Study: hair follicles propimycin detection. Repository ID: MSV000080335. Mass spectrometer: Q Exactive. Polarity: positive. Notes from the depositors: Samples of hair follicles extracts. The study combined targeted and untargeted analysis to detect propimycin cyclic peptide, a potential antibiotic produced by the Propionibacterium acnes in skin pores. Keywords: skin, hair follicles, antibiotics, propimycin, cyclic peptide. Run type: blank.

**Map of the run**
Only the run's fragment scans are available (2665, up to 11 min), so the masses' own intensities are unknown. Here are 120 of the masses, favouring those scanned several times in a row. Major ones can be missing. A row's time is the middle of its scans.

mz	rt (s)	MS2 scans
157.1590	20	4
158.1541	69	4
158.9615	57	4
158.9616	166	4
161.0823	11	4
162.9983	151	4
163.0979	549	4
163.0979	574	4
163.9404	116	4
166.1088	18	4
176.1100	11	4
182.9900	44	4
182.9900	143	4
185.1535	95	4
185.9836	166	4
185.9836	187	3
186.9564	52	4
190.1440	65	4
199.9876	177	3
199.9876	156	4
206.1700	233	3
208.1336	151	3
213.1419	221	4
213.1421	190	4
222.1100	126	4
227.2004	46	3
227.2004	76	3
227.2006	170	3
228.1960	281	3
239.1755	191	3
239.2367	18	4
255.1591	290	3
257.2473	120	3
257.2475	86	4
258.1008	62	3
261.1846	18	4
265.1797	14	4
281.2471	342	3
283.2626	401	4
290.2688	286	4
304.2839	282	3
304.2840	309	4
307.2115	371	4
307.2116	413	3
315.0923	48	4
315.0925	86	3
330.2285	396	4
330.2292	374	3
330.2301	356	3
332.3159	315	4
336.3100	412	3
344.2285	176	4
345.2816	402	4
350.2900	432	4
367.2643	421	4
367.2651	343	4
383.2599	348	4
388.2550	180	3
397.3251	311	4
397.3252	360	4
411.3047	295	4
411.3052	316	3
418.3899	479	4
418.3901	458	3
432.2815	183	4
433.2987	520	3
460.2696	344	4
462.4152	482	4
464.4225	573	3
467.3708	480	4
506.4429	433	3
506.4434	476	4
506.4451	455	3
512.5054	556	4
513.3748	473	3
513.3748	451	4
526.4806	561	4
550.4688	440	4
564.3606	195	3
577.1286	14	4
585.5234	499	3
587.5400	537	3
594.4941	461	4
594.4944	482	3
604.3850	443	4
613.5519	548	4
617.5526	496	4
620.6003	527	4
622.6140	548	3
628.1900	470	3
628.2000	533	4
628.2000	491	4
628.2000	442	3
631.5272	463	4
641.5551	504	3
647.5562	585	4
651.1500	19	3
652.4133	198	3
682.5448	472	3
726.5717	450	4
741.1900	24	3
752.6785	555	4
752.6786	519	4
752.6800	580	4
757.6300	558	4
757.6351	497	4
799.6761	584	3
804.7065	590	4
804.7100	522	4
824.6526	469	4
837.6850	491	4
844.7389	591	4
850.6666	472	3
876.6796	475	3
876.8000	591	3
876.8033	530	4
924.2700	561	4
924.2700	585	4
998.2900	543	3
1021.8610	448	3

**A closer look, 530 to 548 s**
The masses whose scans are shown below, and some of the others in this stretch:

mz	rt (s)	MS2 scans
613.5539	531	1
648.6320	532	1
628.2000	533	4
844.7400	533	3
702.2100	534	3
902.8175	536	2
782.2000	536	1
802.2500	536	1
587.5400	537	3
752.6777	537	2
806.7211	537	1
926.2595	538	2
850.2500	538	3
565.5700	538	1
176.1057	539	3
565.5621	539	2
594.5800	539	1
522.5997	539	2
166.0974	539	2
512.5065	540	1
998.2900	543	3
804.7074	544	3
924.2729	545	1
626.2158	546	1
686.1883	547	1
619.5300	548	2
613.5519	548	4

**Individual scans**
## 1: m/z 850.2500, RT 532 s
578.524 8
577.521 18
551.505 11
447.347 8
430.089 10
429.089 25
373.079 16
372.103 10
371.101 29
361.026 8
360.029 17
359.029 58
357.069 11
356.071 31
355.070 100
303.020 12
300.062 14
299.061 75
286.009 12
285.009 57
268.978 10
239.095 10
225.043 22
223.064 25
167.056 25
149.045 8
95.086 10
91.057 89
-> Likely siloxane background ion.

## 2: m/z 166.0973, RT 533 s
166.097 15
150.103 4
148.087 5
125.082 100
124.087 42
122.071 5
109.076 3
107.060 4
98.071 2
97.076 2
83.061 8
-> Ion C8H12N3O+, likely [M+H]+ of C8H11N3O; structure open.
Ranked candidates for C8H11N3O [M+H]+:
  N-(2,5-dimethylpyrimidin-4-yl)acetamide, CC(=O)Nc1nc(C)ncc1C (in silico) (0.09)
  CC(=O)Nc1cnc(C)nc1C (in silico) (0.04)
  CC(=O)Nc1nc(C)cnc1C (in silico) (0.04)
  not listed (0.83)
Peak formulas, by exact mass:
  83.061 = C4H7N2+ loss of C4H5NO
  107.060 = C6H7N2+ loss of C2H5NO
  122.071 = C6H8N3+ loss of C2H4O
  124.087 = C6H10N3+ loss of C2H2O
  148.087 = C8H10N3+ loss of H2O
  166.097 = C8H12N3O+ (precursor)

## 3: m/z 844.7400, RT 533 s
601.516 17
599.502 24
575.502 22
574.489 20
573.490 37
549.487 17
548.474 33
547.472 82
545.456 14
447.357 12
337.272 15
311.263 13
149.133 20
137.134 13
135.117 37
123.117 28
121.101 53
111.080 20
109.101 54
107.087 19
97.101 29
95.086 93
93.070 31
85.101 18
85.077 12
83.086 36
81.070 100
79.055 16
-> Composition C53H98NO6+; not identified further. Likely class: Glycerolipids.
Peak formulas, by exact mass:
  79.055 = C6H7+
  81.070 = C6H9+
  83.086 = C6H11+
  85.101 = C6H13+
  93.070 = C7H9+
  95.086 = C7H11+
  97.101 = C7H13+
  107.087 = C8H11+
  109.101 = C8H13+
  111.080 = C7H11O+
  121.101 = C9H13+
  123.117 = C9H15+
  135.117 = C10H15+
  137.134 = C10H17+
  149.133 = C11H17+
  337.272 = C21H37O3+
  545.456 = C35H61O4+
  547.472 = C35H63O4+
  549.487 = C35H65O4+
  573.490 = C37H65O4+
  574.489 = C36H64NO4+
  575.502 = C37H67O4+
  599.502 = C39H67O4+
  601.516 = C39H69O4+

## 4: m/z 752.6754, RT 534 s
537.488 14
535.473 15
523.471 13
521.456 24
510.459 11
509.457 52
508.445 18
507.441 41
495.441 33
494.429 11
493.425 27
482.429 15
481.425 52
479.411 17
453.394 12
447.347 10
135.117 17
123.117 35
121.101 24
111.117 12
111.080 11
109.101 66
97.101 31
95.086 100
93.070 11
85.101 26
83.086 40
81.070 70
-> triacylglycerol; TG 43:1; C46H86O6; [M+NH4]+.
Peak formulas, by exact mass:
  81.070 = C6H9+
  83.086 = C6H11+
  85.101 = C6H13+
  93.070 = C7H9+
  95.086 = C7H11+
  97.101 = C7H13+
  109.101 = C8H13+
  111.080 = C7H11O+
  111.117 = C8H15+
  121.101 = C9H13+
  123.117 = C9H15+
  135.117 = C10H15+
  453.394 = C28H53O4+
  479.411 = C30H55O4+
  481.425 = C30H57O4+
  493.425 = C31H57O4+
  495.441 = C31H59O4+
  507.441 = C32H59O4+
  509.457 = C32H61O4+
  521.456 = C33H61O4+
  523.471 = C33H63O4+
  535.473 = C34H63O4+
  537.488 = C34H65O4+

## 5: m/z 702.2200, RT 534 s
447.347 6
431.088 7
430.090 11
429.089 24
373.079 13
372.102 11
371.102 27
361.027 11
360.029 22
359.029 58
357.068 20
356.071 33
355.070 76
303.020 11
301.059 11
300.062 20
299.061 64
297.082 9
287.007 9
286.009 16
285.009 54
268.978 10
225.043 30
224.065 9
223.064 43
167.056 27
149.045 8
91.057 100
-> Likely siloxane background ion.

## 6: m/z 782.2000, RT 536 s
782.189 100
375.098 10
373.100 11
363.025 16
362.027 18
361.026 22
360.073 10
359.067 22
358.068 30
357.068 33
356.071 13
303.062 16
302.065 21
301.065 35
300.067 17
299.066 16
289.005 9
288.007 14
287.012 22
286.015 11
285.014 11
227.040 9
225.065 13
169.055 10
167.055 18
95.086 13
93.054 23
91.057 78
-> Low-mass fragments fit 93.054 C3H9O3+. No confident formula. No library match.

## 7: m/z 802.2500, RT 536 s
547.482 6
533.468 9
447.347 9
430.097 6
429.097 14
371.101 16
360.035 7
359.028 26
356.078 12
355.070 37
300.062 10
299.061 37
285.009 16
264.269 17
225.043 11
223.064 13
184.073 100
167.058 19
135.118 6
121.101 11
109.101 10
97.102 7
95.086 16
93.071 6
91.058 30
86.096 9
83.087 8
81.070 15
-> Low-mass fragments fit 135.118 C10H15+, 97.102 C7H13+, 93.071 C7H9+, 86.096 C5H12N+, 83.087 C6H11+. No confident formula. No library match.

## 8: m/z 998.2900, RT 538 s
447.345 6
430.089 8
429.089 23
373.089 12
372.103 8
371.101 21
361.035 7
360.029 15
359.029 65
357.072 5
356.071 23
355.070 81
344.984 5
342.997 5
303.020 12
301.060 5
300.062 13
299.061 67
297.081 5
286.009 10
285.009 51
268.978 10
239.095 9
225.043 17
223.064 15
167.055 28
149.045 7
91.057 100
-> Likely siloxane background ion.

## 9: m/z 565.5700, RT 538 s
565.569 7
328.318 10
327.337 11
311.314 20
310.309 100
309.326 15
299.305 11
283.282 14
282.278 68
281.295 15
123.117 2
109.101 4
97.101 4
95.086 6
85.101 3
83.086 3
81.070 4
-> Likely N-[2-(hexadecanoylamino)ethyl]octadecanamide, CCCCCCCCCCCCCCCCCC(=O)NCCNC(=O)CCCCCCCCCCCCCCC or a close isomer (C36H72N2O2, [M+H]+).
Peak formulas, by exact mass:
  81.070 = C6H9+
  95.086 = C7H11+
  281.295 = C18H37N2+
  282.278 = C18H36NO+
  299.305 = C18H39N2O+
  309.326 = C20H41N2+
  310.309 = C20H40NO+
  327.337 = C20H43N2O+
  328.318 = C20H42NO2+
  565.569 = C36H73N2O2+ (precursor)

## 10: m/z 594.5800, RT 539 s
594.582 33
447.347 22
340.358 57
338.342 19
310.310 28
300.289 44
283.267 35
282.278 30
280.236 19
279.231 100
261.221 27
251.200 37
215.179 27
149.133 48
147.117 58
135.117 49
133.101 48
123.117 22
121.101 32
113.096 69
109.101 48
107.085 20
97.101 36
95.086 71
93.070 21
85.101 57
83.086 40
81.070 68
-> Best ion formula, uncertain: C38H76NO3+. A better scan would help confirm this.
Peak formulas, by exact mass:
  81.070 = C6H9+
  83.086 = C6H11+
  85.101 = C6H13+
  93.070 = C7H9+
  95.086 = C7H11+
  97.101 = C7H13+
  107.085 = C8H11+
  109.101 = C8H13+
  113.096 = C7H13O+
  121.101 = C9H13+
  123.117 = C9H15+
  133.101 = C10H13+
  135.117 = C10H15+
  147.117 = C11H15+
  149.133 = C11H17+
  215.179 = C16H23+
  251.200 = C16H27O2+
  261.221 = C18H29O+
  279.231 = C18H31O2+
  282.278 = C18H36NO+
  300.289 = C18H38NO2+
  310.310 = C20H40NO+
  338.342 = C22H44NO+
  340.358 = C22H46NO+
  594.582 = C38H76NO3+ (precursor)

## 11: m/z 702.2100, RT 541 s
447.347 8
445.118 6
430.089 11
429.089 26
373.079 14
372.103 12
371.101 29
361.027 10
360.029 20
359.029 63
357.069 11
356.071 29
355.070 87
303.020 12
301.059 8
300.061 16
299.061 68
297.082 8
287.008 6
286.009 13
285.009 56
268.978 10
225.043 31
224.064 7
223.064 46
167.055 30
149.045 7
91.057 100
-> Likely siloxane background ion.

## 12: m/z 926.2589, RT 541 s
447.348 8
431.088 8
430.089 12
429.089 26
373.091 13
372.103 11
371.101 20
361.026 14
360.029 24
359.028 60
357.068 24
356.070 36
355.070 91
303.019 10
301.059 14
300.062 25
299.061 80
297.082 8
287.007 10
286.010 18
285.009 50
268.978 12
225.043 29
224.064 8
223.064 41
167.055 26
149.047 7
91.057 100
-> Likely siloxane background ion.

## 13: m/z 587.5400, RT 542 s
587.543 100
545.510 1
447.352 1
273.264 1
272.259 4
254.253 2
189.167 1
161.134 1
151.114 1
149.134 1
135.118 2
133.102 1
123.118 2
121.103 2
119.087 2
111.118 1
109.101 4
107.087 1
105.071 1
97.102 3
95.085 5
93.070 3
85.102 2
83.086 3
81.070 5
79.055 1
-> Formula candidates: C39H71O3+, score 0.69; C34H71N2O5+, score 0.14. The first would be C39H70O3 as [M+H]+. Under C39H71O3+: fragments: 161.134 C12H17+, 149.134 C11H17+, 135.118 C10H15+, 133.102 C10H13+, 123.118 C9H15+, 121.103 C9H13+, 119.087 C9H11+, 111.118 C8H15+, 109.101 C8H13+, 107.087 C8H11+, 105.071 C8H9+, 97.102 C7H13+, 95.085 C7H11+, 93.070 C7H9+, 85.102 C6H13+, 83.086 C6H11+, 81.070 C6H9+, 79.055 C6H7+. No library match.

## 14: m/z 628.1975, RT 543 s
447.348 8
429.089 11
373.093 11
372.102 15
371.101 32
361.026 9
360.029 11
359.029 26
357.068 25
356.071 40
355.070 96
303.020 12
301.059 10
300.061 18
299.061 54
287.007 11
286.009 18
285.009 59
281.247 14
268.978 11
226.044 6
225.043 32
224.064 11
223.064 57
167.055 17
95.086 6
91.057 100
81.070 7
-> Likely siloxane background ion.

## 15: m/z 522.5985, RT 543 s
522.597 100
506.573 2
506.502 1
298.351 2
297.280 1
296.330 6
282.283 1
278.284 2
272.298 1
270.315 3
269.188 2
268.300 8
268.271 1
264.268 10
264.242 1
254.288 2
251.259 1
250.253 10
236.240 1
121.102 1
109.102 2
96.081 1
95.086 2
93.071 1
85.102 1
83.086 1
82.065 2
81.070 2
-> Composition C36H76N+; not identified further.

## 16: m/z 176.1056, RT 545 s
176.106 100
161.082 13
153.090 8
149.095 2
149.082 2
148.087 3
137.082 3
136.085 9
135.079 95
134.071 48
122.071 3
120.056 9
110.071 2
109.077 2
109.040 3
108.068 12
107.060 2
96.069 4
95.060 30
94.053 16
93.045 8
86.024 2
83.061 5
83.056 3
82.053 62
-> Best ion formula, uncertain: C9H15NNaO+. Another ion of the same compound would help confirm this.

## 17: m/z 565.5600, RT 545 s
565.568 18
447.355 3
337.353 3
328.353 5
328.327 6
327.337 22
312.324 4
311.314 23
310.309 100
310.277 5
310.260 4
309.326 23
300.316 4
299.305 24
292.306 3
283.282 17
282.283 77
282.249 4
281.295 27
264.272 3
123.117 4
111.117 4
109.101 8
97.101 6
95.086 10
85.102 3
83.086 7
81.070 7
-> Likely N-[2-(hexadecanoylamino)ethyl]octadecanamide, CCCCCCCCCCCCCCCCCC(=O)NCCNC(=O)CCCCCCCCCCCCCCC or a close isomer (C36H72N2O2, [M+H]+).
Peak formulas, by exact mass:
  81.070 = C6H9+
  83.086 = C6H11+
  95.086 = C7H11+
  97.101 = C7H13+
  109.101 = C8H13+
  123.117 = C9H15+
  281.295 = C18H37N2+
  299.305 = C18H39N2O+
  309.326 = C20H41N2+
  310.277 = C19H36NO2+
  310.309 = C20H40NO+
  327.337 = C20H43N2O+
  565.568 = C36H73N2O2+ (precursor)

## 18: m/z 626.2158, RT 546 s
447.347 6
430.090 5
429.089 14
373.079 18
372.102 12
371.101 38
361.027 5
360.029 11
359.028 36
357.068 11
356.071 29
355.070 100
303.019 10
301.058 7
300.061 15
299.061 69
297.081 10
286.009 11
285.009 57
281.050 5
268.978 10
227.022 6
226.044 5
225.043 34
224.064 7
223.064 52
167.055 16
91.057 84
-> Likely siloxane background ion.

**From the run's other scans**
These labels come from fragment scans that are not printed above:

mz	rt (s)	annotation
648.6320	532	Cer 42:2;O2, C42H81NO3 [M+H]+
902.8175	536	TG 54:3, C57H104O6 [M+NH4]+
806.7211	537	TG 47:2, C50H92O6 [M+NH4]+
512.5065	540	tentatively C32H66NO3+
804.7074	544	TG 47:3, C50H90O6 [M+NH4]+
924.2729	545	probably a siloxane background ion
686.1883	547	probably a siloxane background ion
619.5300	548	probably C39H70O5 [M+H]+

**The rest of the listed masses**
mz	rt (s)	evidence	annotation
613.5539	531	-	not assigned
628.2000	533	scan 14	probably a siloxane background ion
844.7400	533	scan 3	C53H98NO6+
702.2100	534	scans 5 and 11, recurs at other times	probably a siloxane background ion (perhaps background, or a peak's tail)
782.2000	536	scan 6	not assigned
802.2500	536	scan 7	not assigned
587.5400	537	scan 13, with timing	probably [M+Na]+ of the molecule that gives 565.5621 (likely N-[2-(hexadecanoylamino)ethyl]octadecanamide or an isomer), usually a lab contaminant
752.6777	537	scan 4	TG 43:1, C46H86O6 [M+NH4]+
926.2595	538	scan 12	probably a siloxane background ion
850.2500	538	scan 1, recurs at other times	probably a siloxane background ion (perhaps background, or a peak's tail)
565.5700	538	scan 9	likely N-[2-(hexadecanoylamino)ethyl]octadecanamide or an isomer, C36H72N2O2 [M+H]+, usually a lab contaminant
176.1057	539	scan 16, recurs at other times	tentatively C9H15NNaO+ (perhaps background, or a peak's tail)
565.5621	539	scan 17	likely N-[2-(hexadecanoylamino)ethyl]octadecanamide or an isomer, C36H72N2O2 [M+H]+, usually a lab contaminant
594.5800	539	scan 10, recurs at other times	tentatively C38H76NO3+ (perhaps background, or a peak's tail)
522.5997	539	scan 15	probably C36H76N+
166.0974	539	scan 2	probably C8H11N3O [M+H]+
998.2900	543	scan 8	probably a siloxane background ion
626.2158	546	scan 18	probably a siloxane background ion
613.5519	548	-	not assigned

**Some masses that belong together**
- At 539 s, 2 masses probably come from one molecule, likely N-[2-(hexadecanoylamino)ethyl]octadecanamide or an isomer (C36H72N2O2), usually a lab contaminant: 565.5621 [M+H]+ and 587.5400 [M+Na]+.